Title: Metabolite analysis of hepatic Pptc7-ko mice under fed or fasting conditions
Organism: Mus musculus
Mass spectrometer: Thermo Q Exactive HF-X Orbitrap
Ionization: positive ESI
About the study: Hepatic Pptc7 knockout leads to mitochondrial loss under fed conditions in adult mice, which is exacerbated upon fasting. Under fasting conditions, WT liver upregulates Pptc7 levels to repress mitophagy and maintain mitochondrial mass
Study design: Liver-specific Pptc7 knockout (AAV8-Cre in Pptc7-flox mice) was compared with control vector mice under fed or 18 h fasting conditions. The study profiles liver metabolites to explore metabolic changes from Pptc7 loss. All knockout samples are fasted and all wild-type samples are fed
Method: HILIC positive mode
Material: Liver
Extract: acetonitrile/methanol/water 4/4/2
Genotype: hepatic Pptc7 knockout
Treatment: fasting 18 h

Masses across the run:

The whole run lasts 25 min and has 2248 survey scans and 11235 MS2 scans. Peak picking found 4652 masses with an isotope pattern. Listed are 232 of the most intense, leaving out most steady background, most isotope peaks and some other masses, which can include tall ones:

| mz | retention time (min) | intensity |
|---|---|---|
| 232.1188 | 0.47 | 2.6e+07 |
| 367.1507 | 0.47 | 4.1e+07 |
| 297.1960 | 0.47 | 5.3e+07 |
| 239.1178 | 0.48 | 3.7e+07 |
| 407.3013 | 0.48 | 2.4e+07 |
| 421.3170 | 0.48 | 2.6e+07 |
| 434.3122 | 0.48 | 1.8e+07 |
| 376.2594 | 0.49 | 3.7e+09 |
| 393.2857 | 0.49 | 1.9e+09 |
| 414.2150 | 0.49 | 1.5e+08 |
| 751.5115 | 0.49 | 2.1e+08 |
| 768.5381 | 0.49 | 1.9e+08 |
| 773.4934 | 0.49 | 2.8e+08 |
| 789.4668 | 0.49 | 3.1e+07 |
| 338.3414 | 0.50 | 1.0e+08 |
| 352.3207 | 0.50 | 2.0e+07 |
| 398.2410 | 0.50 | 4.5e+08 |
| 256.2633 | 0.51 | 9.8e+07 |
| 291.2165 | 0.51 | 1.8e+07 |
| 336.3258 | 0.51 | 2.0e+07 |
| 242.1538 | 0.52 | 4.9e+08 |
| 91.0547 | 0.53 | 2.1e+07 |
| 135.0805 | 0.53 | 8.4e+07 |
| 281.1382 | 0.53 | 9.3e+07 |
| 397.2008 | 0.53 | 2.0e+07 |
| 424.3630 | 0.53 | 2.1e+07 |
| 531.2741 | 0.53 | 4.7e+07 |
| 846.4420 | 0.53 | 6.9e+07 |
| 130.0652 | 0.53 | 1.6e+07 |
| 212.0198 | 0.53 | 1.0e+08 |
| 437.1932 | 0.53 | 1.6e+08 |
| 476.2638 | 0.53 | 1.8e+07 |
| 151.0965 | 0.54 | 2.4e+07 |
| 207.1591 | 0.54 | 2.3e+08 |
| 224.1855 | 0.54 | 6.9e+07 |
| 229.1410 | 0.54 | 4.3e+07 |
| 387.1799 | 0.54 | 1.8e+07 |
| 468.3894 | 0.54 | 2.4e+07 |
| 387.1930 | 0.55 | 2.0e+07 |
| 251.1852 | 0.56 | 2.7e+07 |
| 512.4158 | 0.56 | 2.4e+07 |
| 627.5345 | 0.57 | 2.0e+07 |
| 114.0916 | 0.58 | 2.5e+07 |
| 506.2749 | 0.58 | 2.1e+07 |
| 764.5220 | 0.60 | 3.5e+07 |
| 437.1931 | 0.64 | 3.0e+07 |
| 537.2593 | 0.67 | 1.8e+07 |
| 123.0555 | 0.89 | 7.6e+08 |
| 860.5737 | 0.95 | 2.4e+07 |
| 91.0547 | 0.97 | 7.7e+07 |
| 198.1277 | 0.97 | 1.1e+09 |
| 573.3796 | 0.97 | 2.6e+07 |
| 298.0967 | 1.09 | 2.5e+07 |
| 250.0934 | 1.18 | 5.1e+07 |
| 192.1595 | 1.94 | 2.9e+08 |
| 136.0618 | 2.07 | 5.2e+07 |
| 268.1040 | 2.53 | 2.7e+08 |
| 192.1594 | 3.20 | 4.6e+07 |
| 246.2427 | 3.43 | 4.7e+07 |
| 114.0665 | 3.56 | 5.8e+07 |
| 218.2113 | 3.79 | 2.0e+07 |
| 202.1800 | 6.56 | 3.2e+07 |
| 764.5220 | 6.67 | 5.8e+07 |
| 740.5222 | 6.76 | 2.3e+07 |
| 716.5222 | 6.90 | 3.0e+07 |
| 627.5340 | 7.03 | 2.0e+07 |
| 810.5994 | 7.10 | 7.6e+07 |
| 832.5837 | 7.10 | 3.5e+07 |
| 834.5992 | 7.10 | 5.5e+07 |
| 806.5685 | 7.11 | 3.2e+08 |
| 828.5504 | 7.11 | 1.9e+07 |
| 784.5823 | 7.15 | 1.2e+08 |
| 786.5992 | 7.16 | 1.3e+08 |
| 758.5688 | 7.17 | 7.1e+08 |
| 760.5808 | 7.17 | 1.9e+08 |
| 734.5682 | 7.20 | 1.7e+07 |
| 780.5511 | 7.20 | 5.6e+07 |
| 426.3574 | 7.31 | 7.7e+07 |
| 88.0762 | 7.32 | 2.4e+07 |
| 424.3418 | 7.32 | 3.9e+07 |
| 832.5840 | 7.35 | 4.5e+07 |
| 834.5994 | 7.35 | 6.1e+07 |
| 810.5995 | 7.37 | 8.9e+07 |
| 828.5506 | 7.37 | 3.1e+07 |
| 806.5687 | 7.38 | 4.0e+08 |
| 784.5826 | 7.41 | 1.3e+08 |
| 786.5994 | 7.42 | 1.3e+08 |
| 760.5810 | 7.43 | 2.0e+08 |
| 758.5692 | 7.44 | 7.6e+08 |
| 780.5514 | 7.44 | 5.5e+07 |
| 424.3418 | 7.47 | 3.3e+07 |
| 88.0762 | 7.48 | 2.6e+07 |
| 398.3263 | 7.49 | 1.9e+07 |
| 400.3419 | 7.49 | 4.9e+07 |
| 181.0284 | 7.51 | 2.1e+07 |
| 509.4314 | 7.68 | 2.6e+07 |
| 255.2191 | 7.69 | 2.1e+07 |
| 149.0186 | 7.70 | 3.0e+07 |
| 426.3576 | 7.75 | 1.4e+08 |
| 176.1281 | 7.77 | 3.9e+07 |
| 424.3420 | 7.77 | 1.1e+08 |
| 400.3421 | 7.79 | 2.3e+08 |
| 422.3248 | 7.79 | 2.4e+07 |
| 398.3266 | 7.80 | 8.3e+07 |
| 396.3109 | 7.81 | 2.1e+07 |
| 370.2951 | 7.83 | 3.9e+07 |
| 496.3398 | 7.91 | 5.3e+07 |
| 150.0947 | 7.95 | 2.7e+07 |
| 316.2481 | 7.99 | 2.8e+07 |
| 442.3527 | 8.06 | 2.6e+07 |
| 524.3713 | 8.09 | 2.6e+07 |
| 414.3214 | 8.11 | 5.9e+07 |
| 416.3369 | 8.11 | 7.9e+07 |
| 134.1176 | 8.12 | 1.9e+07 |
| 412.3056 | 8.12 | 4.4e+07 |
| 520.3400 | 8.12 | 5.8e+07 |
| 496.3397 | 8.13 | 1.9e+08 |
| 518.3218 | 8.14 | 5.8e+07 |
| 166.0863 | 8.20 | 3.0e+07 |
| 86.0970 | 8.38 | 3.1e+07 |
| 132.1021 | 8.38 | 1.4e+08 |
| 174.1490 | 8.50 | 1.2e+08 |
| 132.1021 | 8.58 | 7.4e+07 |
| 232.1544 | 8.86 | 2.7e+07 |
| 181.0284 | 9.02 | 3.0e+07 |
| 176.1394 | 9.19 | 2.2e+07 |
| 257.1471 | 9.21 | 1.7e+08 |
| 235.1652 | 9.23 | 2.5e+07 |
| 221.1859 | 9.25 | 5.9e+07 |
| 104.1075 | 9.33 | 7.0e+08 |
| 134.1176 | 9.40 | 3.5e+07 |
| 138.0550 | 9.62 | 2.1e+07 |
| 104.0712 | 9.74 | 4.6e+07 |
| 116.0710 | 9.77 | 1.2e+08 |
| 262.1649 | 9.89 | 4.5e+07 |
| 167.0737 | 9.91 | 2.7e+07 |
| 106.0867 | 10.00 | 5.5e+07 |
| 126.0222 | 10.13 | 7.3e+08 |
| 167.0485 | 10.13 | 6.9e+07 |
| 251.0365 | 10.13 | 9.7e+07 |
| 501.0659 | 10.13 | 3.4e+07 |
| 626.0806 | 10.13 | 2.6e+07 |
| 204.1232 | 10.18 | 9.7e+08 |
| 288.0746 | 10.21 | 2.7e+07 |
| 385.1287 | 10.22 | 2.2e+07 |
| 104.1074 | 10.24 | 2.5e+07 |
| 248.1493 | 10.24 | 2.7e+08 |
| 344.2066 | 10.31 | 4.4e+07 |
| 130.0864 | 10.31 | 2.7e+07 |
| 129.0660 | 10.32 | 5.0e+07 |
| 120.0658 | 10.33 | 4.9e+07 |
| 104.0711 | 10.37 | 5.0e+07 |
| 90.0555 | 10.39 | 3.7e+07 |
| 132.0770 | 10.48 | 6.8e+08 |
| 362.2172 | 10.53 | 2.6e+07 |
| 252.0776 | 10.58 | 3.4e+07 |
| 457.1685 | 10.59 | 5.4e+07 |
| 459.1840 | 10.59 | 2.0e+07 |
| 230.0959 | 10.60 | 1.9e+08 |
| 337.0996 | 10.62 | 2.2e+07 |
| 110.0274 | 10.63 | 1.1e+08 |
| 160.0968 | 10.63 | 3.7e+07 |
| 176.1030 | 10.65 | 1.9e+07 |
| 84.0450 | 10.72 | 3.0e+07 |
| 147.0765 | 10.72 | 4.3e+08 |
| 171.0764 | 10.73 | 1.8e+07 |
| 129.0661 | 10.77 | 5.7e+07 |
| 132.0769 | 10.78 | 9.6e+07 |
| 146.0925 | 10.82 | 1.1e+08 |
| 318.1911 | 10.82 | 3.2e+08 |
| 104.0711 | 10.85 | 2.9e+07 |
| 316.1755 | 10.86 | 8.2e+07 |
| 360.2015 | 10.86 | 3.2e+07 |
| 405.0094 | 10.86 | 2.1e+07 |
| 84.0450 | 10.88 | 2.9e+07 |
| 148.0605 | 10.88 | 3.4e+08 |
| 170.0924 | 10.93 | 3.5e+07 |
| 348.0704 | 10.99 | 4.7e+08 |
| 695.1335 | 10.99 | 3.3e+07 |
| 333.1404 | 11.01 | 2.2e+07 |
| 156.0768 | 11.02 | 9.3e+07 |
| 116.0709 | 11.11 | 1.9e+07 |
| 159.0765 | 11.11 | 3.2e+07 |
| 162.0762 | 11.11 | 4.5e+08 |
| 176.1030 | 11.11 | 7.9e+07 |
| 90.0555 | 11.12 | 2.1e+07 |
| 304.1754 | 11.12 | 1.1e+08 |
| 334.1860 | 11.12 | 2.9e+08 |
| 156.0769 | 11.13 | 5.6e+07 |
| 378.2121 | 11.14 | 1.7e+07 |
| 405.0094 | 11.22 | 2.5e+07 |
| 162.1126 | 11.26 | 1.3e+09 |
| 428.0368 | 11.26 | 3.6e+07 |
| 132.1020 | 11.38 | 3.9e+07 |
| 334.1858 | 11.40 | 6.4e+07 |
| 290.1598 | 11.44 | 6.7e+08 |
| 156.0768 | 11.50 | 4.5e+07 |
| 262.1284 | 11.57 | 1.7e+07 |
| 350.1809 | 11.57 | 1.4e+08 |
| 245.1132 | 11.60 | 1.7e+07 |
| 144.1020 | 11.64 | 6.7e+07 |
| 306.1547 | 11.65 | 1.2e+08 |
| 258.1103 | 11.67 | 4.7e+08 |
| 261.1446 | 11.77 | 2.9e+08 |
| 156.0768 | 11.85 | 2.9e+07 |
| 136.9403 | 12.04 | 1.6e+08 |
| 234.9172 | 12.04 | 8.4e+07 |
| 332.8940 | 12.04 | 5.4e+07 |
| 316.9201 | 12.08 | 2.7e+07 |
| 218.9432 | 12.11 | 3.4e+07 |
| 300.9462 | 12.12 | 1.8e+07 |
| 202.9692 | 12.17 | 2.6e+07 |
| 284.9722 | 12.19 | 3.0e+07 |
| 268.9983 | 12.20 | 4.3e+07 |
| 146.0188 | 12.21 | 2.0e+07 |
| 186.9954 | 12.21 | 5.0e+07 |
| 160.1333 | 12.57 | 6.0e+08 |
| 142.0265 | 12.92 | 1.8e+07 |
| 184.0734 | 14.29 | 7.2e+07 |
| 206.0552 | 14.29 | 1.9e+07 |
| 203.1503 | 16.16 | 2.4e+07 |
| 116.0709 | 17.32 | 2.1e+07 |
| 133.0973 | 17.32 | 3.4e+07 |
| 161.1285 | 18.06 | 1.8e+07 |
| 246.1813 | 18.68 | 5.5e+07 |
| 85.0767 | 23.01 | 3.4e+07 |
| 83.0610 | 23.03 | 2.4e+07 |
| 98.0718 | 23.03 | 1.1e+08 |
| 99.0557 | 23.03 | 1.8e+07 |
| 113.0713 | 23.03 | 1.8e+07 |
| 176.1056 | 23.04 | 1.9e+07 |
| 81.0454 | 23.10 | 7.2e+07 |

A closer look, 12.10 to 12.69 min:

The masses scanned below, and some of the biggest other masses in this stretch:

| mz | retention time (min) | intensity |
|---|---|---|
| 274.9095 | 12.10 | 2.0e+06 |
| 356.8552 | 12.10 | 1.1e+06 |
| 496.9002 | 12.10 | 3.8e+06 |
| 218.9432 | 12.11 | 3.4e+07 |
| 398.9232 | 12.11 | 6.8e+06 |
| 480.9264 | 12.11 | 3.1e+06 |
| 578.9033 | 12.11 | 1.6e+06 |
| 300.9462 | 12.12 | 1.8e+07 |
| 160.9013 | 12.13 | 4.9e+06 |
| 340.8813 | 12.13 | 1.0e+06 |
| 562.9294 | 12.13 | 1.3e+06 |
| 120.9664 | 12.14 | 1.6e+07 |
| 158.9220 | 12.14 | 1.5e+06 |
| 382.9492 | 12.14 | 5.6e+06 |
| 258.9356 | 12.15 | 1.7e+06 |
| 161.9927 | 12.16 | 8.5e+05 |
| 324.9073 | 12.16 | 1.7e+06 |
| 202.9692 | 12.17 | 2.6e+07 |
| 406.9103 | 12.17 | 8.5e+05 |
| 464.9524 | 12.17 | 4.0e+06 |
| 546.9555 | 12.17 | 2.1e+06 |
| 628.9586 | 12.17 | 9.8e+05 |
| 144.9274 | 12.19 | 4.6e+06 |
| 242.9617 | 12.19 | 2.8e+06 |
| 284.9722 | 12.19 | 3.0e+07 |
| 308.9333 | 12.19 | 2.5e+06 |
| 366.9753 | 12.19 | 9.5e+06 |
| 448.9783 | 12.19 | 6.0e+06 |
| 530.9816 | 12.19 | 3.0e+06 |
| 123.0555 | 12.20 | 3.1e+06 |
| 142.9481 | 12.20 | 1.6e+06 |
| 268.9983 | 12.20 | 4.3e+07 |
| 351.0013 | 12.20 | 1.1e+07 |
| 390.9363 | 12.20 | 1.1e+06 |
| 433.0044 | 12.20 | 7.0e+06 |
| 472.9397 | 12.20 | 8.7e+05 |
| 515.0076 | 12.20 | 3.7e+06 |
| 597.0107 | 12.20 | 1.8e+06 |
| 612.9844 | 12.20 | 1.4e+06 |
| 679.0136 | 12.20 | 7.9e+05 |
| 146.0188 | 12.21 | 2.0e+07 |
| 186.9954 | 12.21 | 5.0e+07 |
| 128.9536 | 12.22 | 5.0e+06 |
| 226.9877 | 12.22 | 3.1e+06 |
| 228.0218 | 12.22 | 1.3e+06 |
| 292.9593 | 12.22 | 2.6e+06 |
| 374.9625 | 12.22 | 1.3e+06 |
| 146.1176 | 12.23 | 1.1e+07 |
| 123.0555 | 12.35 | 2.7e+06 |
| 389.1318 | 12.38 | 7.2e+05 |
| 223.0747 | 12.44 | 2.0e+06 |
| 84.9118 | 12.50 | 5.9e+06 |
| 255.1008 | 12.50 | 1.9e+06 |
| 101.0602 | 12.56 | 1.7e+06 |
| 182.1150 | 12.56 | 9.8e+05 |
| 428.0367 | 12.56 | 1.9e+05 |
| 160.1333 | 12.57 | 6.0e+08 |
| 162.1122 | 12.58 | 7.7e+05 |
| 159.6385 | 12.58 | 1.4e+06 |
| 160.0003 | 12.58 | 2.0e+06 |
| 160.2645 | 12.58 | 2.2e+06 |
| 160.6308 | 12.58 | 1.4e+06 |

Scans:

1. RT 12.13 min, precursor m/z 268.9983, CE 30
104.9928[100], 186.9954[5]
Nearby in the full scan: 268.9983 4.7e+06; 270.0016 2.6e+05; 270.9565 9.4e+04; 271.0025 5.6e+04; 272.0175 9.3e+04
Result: Probably not a sample metabolite as such: salt cluster ion, C6H9O6Na4+.

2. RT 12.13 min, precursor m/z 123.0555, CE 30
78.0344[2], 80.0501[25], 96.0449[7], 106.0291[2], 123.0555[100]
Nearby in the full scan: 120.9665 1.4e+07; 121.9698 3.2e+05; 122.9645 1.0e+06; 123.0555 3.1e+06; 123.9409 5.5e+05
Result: [M+H]+ of C6H6N2O; best candidate, uncertain: Nicotinamide, NC(=O)c1cccnc1. Likely class: Pyridines and derivatives.
Ranked candidates for C6H6N2O [M+H]+: 0.65 Nicotinamide, NC(=O)c1cccnc1; 0.35 none of these
Annotated peaks: 78.0344 C5H4N+ (loss of CH3NO); 80.0501 C5H6N+ (loss of HNCO); 96.0449 C5H6NO+ (loss of HCN); 106.0291 C6H4NO+ (loss of NH3); 123.0555 precursor

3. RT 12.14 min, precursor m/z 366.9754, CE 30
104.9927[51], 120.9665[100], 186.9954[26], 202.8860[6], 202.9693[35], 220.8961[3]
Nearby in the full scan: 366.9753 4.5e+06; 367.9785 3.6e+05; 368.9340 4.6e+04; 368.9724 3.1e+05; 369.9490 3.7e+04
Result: Probably not a sample metabolite as such: salt cluster ion, C6H12O10PNa4+.

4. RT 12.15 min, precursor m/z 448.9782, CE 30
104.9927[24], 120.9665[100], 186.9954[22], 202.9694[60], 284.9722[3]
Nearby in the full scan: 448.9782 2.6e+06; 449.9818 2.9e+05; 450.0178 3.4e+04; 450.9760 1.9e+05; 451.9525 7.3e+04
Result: Reads as inorganic or metal-containing ion.

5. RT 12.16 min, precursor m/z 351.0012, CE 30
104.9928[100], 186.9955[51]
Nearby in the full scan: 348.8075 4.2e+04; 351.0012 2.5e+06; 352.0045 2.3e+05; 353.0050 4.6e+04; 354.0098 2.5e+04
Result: Probably not a sample metabolite as such: salt cluster ion, C8H12O8Na5+.

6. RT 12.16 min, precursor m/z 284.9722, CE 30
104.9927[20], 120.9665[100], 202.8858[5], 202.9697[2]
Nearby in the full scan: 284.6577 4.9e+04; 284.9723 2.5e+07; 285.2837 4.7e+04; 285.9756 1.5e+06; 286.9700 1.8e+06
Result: Reads as inorganic or metal-containing ion.

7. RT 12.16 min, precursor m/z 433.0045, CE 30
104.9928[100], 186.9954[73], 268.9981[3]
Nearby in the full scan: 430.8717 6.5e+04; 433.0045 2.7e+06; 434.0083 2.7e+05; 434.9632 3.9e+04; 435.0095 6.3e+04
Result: Probably not a sample metabolite as such: salt cluster ion, C10H15O10Na6+.

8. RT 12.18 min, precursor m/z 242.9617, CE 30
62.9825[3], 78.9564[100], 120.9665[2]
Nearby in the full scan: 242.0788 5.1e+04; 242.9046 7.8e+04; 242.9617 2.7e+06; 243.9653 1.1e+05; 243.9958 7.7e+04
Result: Probably not a sample metabolite as such: salt cluster ion, C4H7O5Na3K+.

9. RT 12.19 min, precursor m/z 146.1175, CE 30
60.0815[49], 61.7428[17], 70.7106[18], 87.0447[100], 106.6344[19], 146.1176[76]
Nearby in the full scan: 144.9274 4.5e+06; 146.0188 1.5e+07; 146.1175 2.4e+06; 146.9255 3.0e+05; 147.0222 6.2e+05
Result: The ion is C7H16NO2+. The spectrum may be mixed.
Ranked candidates for C7H16NO2 [M]+: 0.41 Deoxycarnitine, C[N+](C)(C)CCCC(=O)O; 0.32 Acetylcholine, CC(=O)OCC[N+](C)(C)C; 0.27 none of these
Annotated peaks: 60.0815 C3H10N+ (loss of C4H6O2); 87.0447 C4H7O2+ (loss of C3H9N); 146.1176 precursor

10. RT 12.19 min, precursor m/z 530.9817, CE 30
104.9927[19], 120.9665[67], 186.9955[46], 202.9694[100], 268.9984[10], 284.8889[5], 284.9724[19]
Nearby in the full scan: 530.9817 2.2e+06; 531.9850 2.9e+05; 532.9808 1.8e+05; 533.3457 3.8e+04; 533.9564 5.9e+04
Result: Reads as inorganic or metal-containing ion.

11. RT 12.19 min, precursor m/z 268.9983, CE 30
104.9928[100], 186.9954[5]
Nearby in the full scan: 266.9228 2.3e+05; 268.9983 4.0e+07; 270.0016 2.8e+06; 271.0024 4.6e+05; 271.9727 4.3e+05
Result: Probably not a sample metabolite as such: salt cluster ion, C6H9O6Na4+.

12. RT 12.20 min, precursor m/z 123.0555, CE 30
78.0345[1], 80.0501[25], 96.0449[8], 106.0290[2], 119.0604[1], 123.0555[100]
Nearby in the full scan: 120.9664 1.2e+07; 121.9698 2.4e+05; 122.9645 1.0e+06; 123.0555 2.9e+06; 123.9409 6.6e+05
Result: [M+H]+ of C6H6N2O; best candidate, uncertain: Nicotinamide, NC(=O)c1cccnc1. Likely class: Pyridines and derivatives.
Ranked candidates for C6H6N2O [M+H]+: 0.64 Nicotinamide, NC(=O)c1cccnc1; 0.36 none of these
Annotated peaks: 78.0345 C5H4N+ (loss of CH3NO); 80.0501 C5H6N+ (loss of HNCO); 96.0449 C5H6NO+ (loss of HCN); 106.0290 C6H4NO+ (loss of NH3); 123.0555 precursor

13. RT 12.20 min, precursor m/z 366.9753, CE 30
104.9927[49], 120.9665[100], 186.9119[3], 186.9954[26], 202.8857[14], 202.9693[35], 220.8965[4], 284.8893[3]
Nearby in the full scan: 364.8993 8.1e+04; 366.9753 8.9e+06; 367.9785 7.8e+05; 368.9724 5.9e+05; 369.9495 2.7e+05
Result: Probably not a sample metabolite as such: salt cluster ion, C6H12O10PNa4+.

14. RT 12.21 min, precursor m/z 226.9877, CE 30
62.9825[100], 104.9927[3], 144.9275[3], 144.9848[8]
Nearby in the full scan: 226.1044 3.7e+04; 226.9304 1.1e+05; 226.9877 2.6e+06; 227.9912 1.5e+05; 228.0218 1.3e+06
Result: Probably not a sample metabolite as such: salt cluster ion, C4H7O5Na4+.

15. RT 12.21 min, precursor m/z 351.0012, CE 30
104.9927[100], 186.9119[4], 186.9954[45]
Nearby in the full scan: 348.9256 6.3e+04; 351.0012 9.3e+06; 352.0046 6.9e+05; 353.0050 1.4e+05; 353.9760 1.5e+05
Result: Probably not a sample metabolite as such: salt cluster ion, C8H12O8Na5+.

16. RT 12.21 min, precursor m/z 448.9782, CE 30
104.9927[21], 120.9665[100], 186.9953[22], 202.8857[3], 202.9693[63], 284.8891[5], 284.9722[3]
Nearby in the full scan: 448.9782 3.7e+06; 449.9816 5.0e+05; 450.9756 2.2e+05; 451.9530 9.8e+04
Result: Reads as inorganic or metal-containing ion.

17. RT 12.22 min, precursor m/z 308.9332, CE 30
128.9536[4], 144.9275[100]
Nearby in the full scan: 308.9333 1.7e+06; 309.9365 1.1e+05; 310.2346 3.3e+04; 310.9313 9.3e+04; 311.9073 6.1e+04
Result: Reads as inorganic or metal-containing ion.

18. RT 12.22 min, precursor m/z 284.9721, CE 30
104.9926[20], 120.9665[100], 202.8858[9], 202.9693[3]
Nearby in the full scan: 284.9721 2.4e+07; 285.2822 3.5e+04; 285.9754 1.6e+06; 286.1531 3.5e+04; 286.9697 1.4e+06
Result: Reads as inorganic or metal-containing ion.

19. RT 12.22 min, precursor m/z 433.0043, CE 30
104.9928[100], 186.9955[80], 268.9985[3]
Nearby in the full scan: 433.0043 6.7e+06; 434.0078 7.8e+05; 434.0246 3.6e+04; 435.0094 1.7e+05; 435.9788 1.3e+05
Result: Probably not a sample metabolite as such: salt cluster ion, C10H15O10Na6+.

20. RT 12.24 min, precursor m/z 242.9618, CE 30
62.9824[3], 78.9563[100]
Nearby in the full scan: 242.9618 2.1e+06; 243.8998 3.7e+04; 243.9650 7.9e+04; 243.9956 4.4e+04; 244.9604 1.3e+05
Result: Probably not a sample metabolite as such: salt cluster ion, C4H7O5Na3K+.

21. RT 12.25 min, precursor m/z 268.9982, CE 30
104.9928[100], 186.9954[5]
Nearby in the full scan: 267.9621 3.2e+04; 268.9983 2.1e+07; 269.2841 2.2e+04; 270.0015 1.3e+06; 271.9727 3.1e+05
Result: Probably not a sample metabolite as such: salt cluster ion, C6H9O6Na4+.

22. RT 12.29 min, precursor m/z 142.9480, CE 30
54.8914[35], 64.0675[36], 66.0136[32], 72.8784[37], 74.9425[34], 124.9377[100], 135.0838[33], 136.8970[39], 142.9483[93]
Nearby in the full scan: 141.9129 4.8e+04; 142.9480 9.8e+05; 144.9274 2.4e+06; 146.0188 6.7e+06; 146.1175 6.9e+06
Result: Reads as inorganic or metal-containing ion.

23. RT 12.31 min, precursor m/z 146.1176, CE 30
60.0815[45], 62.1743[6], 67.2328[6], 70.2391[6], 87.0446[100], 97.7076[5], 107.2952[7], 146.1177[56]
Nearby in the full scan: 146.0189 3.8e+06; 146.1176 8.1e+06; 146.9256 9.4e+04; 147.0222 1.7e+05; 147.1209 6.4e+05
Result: The ion is C7H16NO2+.
Ranked candidates for C7H16NO2 [M]+: 0.41 Deoxycarnitine, C[N+](C)(C)CCCC(=O)O; 0.32 Acetylcholine, CC(=O)OCC[N+](C)(C)C; 0.27 none of these
Annotated peaks: 60.0815 C3H10N+ (loss of C4H6O2); 87.0446 C4H7O2+ (loss of C3H9N); 146.1177 precursor

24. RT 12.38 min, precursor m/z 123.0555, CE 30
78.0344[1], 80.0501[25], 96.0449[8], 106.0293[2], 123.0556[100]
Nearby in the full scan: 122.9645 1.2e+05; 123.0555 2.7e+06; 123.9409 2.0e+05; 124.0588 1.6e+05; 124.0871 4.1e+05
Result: [M+H]+ of C6H6N2O; best candidate, uncertain: Nicotinamide, NC(=O)c1cccnc1. Likely class: Pyridines and derivatives.
Ranked candidates for C6H6N2O [M+H]+: 0.65 Nicotinamide, NC(=O)c1cccnc1; 0.35 none of these
Annotated peaks: 80.0501 C5H6N+ (loss of HNCO); 96.0449 C5H6NO+ (loss of HCN); 106.0293 C6H4NO+ (loss of NH3); 123.0556 precursor

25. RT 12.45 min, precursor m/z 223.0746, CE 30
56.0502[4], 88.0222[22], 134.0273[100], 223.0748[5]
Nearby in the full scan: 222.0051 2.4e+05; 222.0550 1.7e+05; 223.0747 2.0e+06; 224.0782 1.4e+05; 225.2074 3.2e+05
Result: [M+H]+ of C7H14N2O4S, probably Cystathionine, NC(CCSCC(N)C(=O)O)C(=O)O. Likely class: Carboxylic acids and derivatives.
Ranked candidates for C7H14N2O4S [M+H]+: 0.88 Cystathionine, NC(CCSCC(N)C(=O)O)C(=O)O; 0.12 none of these
Annotated peaks: 56.0502 C3H6N+ (loss of C4H9NO4S); 88.0222 C3H6NS+ (loss of C4H9NO4); 134.0273 C4H8NO2S+ (loss of C3H7NO2); 223.0748 precursor

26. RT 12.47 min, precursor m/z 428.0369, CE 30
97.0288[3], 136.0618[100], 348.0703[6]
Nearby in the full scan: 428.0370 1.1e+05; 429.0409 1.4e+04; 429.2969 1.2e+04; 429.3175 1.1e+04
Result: [M+H]+ of C10H15N5O10P2; best candidate, uncertain: Adenosine 5'-diphosphate, Nc1ncnc2c1ncn2C1OC(COP(=O)(O)OP(=O)(O)O)C(O)C1O. Likely class: Purine nucleotides.
Ranked candidates for C10H15N5O10P2 [M+H]+: 0.69 Adenosine 5'-diphosphate, Nc1ncnc2c1ncn2C1OC(COP(=O)(O)OP(=O)(O)O)C(O)C1O; 0.05 Adenosine 3',5'-diphosphate, Nc1ncnc2c1ncn2C1OC(COP(=O)(O)O)C(OP(=O)(O)O)C1O; 0.26 none of these
Annotated peaks: 136.0618 C5H6N5+; 348.0703 C10H15N5O7P+ (loss of HPO3)

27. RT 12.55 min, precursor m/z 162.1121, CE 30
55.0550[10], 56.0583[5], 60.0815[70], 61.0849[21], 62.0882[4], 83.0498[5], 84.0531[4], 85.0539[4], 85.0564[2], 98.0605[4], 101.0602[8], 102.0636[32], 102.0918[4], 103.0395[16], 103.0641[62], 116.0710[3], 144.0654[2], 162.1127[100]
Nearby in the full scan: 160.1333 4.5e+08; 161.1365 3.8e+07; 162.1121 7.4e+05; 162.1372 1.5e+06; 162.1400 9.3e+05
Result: The ion is C7H16NO3+. The spectrum may be mixed.

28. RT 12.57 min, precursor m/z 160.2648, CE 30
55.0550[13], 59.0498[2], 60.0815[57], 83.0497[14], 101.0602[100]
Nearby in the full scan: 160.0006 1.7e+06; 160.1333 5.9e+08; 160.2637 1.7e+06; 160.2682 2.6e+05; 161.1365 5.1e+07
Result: No confident match or formula. The spectrum may be mixed.

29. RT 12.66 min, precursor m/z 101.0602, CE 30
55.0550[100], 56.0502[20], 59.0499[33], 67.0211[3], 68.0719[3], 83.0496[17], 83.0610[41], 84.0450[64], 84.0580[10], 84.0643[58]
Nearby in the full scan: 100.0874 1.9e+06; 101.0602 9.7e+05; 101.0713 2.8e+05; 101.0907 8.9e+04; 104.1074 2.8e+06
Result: Ion C5H9O2+, likely [M+H]+ of C5H8O2; structure open.

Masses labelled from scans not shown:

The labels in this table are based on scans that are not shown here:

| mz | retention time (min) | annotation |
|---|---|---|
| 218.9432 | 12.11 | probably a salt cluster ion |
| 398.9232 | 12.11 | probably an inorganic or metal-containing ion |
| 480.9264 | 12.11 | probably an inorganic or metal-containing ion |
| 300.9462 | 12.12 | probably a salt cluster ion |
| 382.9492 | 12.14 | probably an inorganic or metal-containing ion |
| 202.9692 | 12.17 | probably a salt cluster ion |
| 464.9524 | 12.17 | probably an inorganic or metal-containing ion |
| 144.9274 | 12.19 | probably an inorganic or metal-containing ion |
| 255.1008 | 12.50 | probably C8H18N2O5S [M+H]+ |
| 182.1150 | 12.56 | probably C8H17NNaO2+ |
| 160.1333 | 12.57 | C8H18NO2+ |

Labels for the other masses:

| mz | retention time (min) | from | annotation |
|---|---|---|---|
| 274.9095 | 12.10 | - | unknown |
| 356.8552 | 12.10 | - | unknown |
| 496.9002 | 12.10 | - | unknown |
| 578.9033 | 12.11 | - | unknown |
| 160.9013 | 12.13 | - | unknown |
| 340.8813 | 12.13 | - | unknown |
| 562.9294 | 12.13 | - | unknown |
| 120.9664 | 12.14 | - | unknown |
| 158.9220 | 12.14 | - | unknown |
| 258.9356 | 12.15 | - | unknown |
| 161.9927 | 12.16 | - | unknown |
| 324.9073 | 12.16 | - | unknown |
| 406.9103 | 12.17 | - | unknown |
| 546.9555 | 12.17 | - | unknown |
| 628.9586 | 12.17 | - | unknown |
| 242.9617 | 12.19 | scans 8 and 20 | probably a salt cluster ion |
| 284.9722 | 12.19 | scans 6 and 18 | probably an inorganic or metal-containing ion |
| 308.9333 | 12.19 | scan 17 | probably an inorganic or metal-containing ion |
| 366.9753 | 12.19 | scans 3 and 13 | probably a salt cluster ion |
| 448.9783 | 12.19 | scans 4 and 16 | probably an inorganic or metal-containing ion |
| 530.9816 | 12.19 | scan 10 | probably an inorganic or metal-containing ion |
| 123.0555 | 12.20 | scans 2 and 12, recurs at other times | tentatively Nicotinamide, C6H6N2O [M+H]+ (perhaps background, or a peak's tail) |
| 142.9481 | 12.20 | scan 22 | probably an inorganic or metal-containing ion |
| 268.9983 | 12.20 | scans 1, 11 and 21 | probably a salt cluster ion |
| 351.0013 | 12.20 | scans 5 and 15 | probably a salt cluster ion |
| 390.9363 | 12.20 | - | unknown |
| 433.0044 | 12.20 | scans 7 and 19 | probably a salt cluster ion |
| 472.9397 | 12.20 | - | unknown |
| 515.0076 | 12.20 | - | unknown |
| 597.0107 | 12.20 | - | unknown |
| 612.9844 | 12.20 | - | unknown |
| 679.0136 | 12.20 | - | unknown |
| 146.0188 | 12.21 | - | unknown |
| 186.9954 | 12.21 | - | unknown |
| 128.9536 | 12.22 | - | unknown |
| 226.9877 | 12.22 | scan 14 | probably a salt cluster ion |
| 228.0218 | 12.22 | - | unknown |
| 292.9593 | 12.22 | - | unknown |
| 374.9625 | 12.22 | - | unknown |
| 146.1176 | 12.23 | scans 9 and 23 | C7H16NO2+ (the spectrum may be mixed) |
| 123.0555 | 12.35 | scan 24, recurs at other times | tentatively Nicotinamide, C6H6N2O [M+H]+ (perhaps background, or a peak's tail) |
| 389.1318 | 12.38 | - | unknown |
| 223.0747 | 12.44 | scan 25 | likely Cystathionine, C7H14N2O4S [M+H]+ |
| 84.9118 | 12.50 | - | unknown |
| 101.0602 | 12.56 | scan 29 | probably C5H8O2 [M+H]+ |
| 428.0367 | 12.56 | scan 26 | tentatively Adenosine 5'-diphosphate, C10H15N5O10P2 [M+H]+ |
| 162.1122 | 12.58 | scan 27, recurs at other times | probably C7H16NO3+ (the spectrum may be mixed) (perhaps background, or a peak's tail) |
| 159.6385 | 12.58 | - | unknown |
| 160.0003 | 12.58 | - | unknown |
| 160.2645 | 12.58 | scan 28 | unknown |
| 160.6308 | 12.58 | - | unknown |